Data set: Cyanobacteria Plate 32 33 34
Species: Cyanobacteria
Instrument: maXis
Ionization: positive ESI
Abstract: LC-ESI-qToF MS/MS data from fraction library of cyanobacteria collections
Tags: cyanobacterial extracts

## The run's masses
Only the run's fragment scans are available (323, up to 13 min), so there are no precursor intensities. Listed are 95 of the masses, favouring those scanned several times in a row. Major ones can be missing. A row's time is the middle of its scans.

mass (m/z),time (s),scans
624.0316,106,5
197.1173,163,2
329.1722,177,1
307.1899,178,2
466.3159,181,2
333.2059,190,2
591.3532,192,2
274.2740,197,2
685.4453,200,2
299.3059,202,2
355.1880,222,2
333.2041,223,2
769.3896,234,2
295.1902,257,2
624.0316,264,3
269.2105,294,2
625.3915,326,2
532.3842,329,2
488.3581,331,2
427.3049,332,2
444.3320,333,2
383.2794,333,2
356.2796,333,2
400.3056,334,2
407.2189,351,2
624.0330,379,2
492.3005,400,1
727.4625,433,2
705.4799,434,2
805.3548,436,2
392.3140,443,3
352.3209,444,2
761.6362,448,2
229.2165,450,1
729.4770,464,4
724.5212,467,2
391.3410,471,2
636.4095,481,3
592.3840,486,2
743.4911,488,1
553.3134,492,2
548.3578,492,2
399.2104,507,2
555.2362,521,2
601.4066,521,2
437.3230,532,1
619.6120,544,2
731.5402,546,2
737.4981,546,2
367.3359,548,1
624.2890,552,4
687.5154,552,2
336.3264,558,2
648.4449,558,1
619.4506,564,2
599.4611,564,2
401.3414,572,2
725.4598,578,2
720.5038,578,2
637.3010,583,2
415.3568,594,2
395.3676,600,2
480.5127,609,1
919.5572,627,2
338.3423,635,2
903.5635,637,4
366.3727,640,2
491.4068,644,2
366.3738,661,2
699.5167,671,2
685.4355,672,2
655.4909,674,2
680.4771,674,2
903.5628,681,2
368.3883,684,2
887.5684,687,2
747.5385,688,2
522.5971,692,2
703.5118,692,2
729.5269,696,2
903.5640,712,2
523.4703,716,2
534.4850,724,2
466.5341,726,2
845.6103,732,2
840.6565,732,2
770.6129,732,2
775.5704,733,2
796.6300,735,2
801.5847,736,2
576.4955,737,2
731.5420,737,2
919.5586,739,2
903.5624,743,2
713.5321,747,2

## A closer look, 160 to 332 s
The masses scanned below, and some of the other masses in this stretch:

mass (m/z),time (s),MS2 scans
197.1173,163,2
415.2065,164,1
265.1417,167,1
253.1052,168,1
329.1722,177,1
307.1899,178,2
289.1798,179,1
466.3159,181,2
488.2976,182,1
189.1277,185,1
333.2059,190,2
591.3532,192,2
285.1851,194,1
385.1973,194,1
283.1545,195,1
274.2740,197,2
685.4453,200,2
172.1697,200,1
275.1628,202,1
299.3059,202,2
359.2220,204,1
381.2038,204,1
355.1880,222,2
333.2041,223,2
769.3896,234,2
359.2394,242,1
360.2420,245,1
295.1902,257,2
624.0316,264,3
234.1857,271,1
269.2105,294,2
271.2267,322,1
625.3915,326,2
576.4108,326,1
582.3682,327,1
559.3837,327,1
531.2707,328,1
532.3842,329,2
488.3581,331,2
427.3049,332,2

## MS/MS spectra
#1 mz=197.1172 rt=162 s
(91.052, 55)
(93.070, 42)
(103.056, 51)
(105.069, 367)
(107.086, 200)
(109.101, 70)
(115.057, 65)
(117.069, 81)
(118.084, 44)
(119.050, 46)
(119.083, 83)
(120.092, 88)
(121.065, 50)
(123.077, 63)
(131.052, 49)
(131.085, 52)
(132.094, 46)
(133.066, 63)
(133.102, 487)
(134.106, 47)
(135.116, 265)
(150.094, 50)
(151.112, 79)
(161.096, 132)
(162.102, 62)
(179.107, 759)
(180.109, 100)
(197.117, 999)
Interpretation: [M+H]+ of C11H16O3, probably Loliolide, CC1(C)CC(O)CC2(C)OC(=O)C=C12. (p = 0.81). Class: Benzofurans.
Possible structures for C11H16O3 [M+H]+ (probability):
  Loliolide, CC1(C)CC(O)CC2(C)OC(=O)C=C12, p=81%
  other, p=19%
Annotated peaks:
  93.070 C7H9+
  105.069 C8H9+
  107.086 C8H11+
  109.101 C8H13+
  119.050 C8H7O+
  121.065 C8H9O+
  131.085 C10H11+
  133.066 C9H9O+
  133.102 C10H13+
  135.116 C10H15+
  151.112 C10H15O+
  161.096 C11H13O+
  179.107 C11H15O2+
  197.117 C11H17O3+ precursor

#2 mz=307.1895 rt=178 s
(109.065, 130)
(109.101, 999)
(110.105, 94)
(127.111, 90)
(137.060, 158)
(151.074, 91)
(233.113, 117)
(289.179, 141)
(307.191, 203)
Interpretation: Ion formula C18H27O4+; adduct and structure open. (p = 0.99).
Annotated peaks:
  109.065 C7H9O+
  109.101 C8H13+
  127.111 C8H15O+
  137.060 C8H9O2+
  289.179 C18H25O3+
  307.191 C18H27O4+ precursor

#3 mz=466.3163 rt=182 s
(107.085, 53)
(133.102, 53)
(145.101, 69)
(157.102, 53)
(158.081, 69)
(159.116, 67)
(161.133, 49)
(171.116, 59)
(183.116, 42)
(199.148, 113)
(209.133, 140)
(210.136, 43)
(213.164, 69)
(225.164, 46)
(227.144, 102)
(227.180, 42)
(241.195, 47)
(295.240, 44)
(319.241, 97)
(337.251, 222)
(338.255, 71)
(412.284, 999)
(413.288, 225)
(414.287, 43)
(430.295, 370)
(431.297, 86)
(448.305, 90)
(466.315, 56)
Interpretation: [M+H]+ of glycocholic acid (C26H43NO6); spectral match. C12CCC(C(C)CCC(=O)NCC(=O)O)C1(C)C(O)CC1C2C(O)CC2CC(O)CCC21C. Class: Steroids and steroid derivatives.
Annotated peaks:
  157.102 C12H13+
  158.081 C7H12NO3+ (piece *C(C)CCC(=O)NCC(=O)O)
  159.116 C12H15+
  171.116 C13H15+
  183.116 C14H15+
  199.148 C15H19+
  209.133 C16H17+
  213.164 C16H21+
  225.164 C17H21+
  227.144 C16H19O+
  227.180 C17H23+
  241.195 C18H25+
  319.241 C24H31+
  337.251 C24H33O+
  412.284 C26H38NO3+
  430.295 C26H40NO4+
  448.305 C26H42NO5+
  466.315 C26H44NO6+ precursor

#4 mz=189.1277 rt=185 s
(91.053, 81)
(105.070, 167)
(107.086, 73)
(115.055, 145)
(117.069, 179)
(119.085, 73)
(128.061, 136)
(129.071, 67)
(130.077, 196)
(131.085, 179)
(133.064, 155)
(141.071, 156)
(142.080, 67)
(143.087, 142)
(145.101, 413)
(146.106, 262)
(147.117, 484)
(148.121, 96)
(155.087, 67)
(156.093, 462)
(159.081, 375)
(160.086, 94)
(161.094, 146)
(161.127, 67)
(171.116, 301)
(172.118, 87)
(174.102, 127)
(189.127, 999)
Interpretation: Ion formula C13H17O+; adduct and structure open. (p = 0.93).
Annotated peaks:
  105.070 C8H9+
  107.086 C8H11+
  117.069 C9H9+
  119.085 C9H11+
  128.061 C10H8+•
  130.077 C10H10+•
  131.085 C10H11+
  133.064 C9H9O+
  141.071 C11H9+
  145.101 C11H13+
  147.117 C11H15+
  156.093 C12H12+•
  159.081 C11H11O+
  171.116 C13H15+
  189.127 C13H17O+ precursor

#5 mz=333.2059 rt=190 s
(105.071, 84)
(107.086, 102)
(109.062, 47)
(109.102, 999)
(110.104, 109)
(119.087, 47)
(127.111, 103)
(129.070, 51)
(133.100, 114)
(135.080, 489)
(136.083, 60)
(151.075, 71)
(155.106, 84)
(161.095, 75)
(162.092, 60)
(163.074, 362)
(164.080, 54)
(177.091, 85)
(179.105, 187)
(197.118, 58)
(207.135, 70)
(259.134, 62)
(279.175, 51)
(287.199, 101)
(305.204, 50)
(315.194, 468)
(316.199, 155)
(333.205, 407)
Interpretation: Ion formula C20H29O4+; adduct and structure open. (p = 1.00).
Annotated peaks:
  107.086 C8H11+
  109.102 C8H13+
  127.111 C8H15O+
  129.070 C10H9+
  135.080 C9H11O+
  151.075 C9H11O2+
  155.106 C9H15O2+
  161.095 C11H13O+
  177.091 C11H13O2+
  197.118 C11H17O3+
  259.134 C16H19O3+
  279.175 C20H23O+
  287.199 C19H27O2+
  315.194 C20H27O3+
  333.205 C20H29O4+ precursor

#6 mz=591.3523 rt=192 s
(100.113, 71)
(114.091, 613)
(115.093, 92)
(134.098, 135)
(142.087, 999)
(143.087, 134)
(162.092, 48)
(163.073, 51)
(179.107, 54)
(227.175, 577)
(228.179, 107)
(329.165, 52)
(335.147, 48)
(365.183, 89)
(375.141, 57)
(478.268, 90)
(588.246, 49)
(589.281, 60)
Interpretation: By mass alone: 142.087 C7H12NO2+, 100.113 C6H14N+.

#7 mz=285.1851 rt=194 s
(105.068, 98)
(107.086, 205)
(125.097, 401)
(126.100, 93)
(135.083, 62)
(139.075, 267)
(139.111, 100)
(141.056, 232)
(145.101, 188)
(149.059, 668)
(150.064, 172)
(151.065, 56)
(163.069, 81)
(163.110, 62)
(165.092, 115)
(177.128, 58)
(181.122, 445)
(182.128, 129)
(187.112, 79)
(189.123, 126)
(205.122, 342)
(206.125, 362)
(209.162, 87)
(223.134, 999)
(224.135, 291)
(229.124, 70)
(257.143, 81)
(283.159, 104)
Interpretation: Tentative composition C19H25O2+.

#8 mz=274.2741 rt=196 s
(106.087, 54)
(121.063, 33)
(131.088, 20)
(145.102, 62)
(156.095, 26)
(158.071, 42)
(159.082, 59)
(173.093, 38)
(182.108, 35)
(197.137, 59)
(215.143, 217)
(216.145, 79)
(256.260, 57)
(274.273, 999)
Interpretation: Ion formula C16H36NO2+; adduct and structure open.

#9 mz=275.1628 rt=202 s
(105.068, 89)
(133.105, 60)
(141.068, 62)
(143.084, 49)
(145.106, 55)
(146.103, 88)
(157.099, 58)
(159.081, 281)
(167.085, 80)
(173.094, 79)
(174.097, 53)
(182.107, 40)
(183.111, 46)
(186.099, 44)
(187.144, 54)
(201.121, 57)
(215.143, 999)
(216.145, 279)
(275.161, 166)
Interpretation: Tentative composition C17H23O3+. This scan alone may not settle the call. (p = 0.79).
Annotated peaks:
  159.081 C11H11O+
  215.143 C15H19O+
  275.161 C17H23O3+ precursor

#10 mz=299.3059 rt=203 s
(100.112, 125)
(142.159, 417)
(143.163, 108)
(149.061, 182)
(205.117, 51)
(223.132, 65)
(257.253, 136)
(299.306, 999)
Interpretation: By mass alone: 142.159 C9H20N+, 100.112 C6H14N+.

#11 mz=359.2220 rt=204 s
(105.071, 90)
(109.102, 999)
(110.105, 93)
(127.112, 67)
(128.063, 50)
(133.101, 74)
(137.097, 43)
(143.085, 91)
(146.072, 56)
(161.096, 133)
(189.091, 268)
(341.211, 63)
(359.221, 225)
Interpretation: Ion formula C22H31O4+; adduct and structure open. (p = 1.00).
Annotated peaks:
  109.102 C8H13+
  127.112 C8H15O+
  133.101 C10H13+
  137.097 C9H13O+
  143.085 C11H11+
  161.096 C11H13O+
  189.091 C12H13O2+
  341.211 C22H29O3+
  359.221 C22H31O4+ precursor

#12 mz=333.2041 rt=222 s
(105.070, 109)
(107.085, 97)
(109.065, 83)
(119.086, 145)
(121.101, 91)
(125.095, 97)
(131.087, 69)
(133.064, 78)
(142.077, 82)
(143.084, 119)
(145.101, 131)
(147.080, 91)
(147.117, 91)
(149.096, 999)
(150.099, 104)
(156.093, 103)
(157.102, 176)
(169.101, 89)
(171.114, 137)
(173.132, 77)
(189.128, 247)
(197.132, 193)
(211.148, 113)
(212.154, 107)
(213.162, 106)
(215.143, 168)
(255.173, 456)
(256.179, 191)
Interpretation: Ion formula C20H29O4+; adduct and structure open. (p = 1.00).
Annotated peaks:
  105.070 C8H9+
  107.085 C8H11+
  109.065 C7H9O+
  119.086 C9H11+
  121.101 C9H13+
  125.095 C8H13O+
  133.064 C9H9O+
  145.101 C11H13+
  147.080 C10H11O+
  147.117 C11H15+
  149.096 C10H13O+
  156.093 C12H12+•
  157.102 C12H13+
  169.101 C13H13+
  173.132 C13H17+
  189.128 C13H17O+
  197.132 C15H17+
  211.148 C16H19+
  215.143 C15H19O+
  255.173 C18H23O+

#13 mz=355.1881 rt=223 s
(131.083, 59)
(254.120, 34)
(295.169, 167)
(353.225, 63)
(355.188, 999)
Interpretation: Ion formula C20H28NaO4+; adduct and structure open. (p = 0.92).
Possible structures for C20H28O4 [M+Na]+ (probability):
  CC(=O)OC1CCC2=C3CCC4(C)C(=O)CCC4C3C(O)C2(C)C1, p=14%
  CC(=O)OC1CCC2C3CCC4=C(O)C(=O)CCC4C3CCC12C, p=3%
  CC(=O)OC1CCC2C3CCC4=CC(=O)CCC4(O)C3CCC12C, p=3%
  other, p=80%
Annotated peaks:
  295.169 C20H23O2+
  355.188 C20H28NaO4+ precursor

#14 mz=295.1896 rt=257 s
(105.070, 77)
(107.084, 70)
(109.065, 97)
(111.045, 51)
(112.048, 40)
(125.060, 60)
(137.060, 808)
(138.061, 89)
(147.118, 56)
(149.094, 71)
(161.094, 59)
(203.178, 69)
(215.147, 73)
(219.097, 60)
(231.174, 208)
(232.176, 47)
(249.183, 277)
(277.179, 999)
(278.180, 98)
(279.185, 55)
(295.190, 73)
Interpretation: Ion C17H27O4+, likely [M+H]+ of C17H26O4; structure open. (p = 0.75).
Annotated peaks:
  105.070 C8H9+
  109.065 C7H9O+
  111.045 C6H7O2+
  125.060 C7H9O2+
  137.060 C8H9O2+
  147.118 C11H15+
  203.178 C15H23+
  231.174 C16H23O+
  249.183 C16H25O2+
  277.179 C17H25O3+
  295.190 C17H27O4+ precursor

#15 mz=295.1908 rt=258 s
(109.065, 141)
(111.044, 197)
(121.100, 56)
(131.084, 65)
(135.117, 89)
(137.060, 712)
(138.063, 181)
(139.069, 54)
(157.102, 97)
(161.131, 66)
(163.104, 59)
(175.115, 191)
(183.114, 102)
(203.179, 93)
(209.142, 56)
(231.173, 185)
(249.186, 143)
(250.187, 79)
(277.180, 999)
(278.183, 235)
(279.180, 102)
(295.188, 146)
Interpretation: Ion C17H27O4+, likely [M+H]+ of C17H26O4; structure open. (p = 0.73).
Annotated peaks:
  109.065 C7H9O+
  111.044 C6H7O2+
  135.117 C10H15+
  137.060 C8H9O2+
  203.179 C15H23+
  231.173 C16H23O+
  249.186 C16H25O2+
  277.180 C17H25O3+
  295.188 C17H27O4+ precursor

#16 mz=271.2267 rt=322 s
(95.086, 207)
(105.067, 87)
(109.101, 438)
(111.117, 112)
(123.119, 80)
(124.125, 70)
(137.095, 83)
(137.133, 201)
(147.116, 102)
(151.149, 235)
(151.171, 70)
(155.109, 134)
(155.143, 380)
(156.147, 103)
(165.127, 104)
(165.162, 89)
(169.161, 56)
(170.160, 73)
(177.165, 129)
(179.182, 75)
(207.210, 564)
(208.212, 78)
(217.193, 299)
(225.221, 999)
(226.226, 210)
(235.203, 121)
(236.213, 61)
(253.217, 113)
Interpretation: Ion formula C16H31O3+; adduct and structure open. (p = 1.00).
Annotated peaks:
  95.086 C7H11+
  109.101 C8H13+
  111.117 C8H15+
  137.095 C9H13O+
  137.133 C10H17+
  147.116 C11H15+
  155.143 C10H19O+
  177.165 C13H21+
  207.210 C15H27+
  225.221 C15H29O+
  253.217 C16H29O2+

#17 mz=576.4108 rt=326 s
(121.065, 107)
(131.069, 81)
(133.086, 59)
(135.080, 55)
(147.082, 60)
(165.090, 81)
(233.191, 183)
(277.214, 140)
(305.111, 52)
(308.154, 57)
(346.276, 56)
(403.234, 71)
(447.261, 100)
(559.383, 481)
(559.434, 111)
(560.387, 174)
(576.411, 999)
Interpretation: [M+NH4]+ of C30H54O9, probably Anapoe-X-114, CC(C)(C)CC(C)(C)c1ccc(OCCOCCOCCOCCOCCOCCOCCOCCO)cc1. (p = 0.71). Class: Benzene and substituted derivatives.
Possible structures for C30H54O9 [M+NH4]+ (probability):
  Anapoe-X-114, CC(C)(C)CC(C)(C)c1ccc(OCCOCCOCCOCCOCCOCCOCCOCCO)cc1, p=71%
  CCCCCCCCc1ccc(OCCOCCOCCOCCOCCOCCOCCOCCO)cc1, p=4%
  other, p=25%
Annotated peaks:
  121.065 C8H9O+
  131.069 C6H11O3+
  133.086 C6H13O3+ (piece *CCOCCOCCO)
  135.080 C9H11O+
  165.090 C10H13O2+
  233.191 C16H25O+ (piece *CCOc1ccc(C(C)(C)CC(C)(C)C)cc1)
  305.111 C12H19NO8+•
  403.234 C20H35O8+
  447.261 C22H39O9+ (piece *c1ccc(OCCOCCOCCOCCOCCOCCOCCOCCO)cc1)
  559.383 C30H55O9+
  576.411 C30H58NO9+ precursor

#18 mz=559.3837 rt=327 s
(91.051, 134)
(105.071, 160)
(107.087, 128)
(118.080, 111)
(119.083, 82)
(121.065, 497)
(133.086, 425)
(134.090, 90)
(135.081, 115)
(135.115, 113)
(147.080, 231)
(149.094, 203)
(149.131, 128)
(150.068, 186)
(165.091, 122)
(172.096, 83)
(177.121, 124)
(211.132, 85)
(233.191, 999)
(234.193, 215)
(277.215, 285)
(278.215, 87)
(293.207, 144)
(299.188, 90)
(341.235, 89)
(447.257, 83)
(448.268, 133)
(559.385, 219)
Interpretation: Comes out with scan 17, and the two masses fit one molecule, C30H54O9, as [M+NH4]+ there and [M+H]+ here. That would make the ion C30H55O9+.
Annotated peaks:
  105.071 C8H9+
  121.065 C8H9O+
  133.086 C6H13O3+
  135.081 C9H11O+
  147.080 C10H11O+
  150.068 C9H10O2+•
  165.091 C10H13O2+
  211.132 C12H19O3+
  233.191 C16H25O+
  277.215 C18H29O2+
  447.257 C22H39O9+
  559.385 C30H55O9+ precursor

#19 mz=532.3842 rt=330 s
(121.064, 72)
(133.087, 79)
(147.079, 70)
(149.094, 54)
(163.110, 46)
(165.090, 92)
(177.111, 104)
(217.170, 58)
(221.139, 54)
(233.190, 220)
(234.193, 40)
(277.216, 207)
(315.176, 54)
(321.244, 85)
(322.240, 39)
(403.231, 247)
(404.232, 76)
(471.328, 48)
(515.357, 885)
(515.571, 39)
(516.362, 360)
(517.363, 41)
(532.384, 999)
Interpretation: [M+NH4]+ of C28H50O8, probably CC(C)(C)CC(C)(C)c1ccc(OCCOCCOCCOCCOCCOCCOCCO)cc1. (p = 0.75). Class: Benzene and substituted derivatives.
Possible structures for C28H50O8 [M+NH4]+ (probability):
  CC(C)(C)CC(C)(C)c1ccc(OCCOCCOCCOCCOCCOCCOCCO)cc1, p=75%
  CCCCCC(C)(C)c1ccc(OCCOCCOCCOCCOCCOCCOCCO)cc1, p=4%
  other, p=21%
Annotated peaks:
  121.064 C8H9O+
  165.090 C10H13O2+
  233.190 C16H25O+ (piece *CCOc1ccc(C(C)(C)CC(C)(C)C)cc1)
  277.216 C18H29O2+ (piece *CCOCCOc1ccc(C(C)(C)CC(C)(C)C)cc1)
  403.231 C20H35O8+ (piece *c1ccc(OCCOCCOCCOCCOCCOCCOCCO)cc1)
  515.357 C28H51O8+
  532.384 C28H54NO8+ precursor

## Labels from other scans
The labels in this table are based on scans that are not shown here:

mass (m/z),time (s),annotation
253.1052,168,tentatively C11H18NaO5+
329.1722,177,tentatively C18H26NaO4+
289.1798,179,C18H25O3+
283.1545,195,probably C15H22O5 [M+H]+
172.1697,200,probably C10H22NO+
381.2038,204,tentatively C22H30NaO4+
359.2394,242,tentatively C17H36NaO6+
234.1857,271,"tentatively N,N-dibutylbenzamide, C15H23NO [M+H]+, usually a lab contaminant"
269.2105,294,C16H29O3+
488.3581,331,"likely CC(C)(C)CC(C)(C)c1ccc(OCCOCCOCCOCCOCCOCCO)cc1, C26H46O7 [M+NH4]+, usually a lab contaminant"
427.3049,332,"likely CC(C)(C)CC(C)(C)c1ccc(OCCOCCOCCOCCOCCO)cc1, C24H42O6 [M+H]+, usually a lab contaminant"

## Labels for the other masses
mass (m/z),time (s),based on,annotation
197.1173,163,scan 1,"likely Loliolide, C11H16O3 [M+H]+"
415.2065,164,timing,probably [2M+Na]+ of the molecule that gives 197.1173 (likely Loliolide)
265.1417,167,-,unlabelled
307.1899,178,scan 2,C18H27O4+
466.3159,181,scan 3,"putatively glycocholic acid, C26H43NO6 [M+H]+"
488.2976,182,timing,probably [M+Na]+ of the molecule that gives 466.3159 (putatively glycocholic acid)
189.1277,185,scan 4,C13H17O+
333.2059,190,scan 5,C20H29O4+
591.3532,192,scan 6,unlabelled
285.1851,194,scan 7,tentatively C19H25O2+
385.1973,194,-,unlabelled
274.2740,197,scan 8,probably C16H36NO2+
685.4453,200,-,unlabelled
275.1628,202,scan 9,tentatively C17H23O3+
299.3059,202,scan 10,unlabelled
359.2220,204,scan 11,C22H31O4+
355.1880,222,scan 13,C20H28NaO4+
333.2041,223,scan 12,C20H29O4+
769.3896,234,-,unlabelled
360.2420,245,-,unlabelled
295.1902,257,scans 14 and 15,probably C17H26O4 [M+H]+
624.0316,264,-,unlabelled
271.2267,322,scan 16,C16H31O3+
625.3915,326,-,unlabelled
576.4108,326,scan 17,"likely Anapoe-X-114, C30H54O9 [M+NH4]+, usually a lab contaminant"
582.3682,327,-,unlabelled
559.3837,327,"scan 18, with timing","probably [M+H]+ of the molecule that gives 576.4108 (likely Anapoe-X-114), usually a lab contaminant"
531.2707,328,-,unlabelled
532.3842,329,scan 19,"likely CC(C)(C)CC(C)(C)c1ccc(OCCOCCOCCOCCOCCOCCOCCO)cc1, C28H50O8 [M+NH4]+, usually a lab contaminant"

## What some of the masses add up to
- At 163 s, 2 masses probably come from one molecule, likely Loliolide (C11H16O3): 197.1173 [M+H]+ and 415.2065 [2M+Na]+.
- At 181 s, 2 masses probably come from one molecule, putatively glycocholic acid (C26H43NO6): 466.3159 [M+H]+ and 488.2976 [M+Na]+.
- At 326 s, 2 masses probably come from one molecule, likely Anapoe-X-114 (C30H54O9), usually a lab contaminant: 576.4108 [M+NH4]+ and 559.3837 [M+H]+.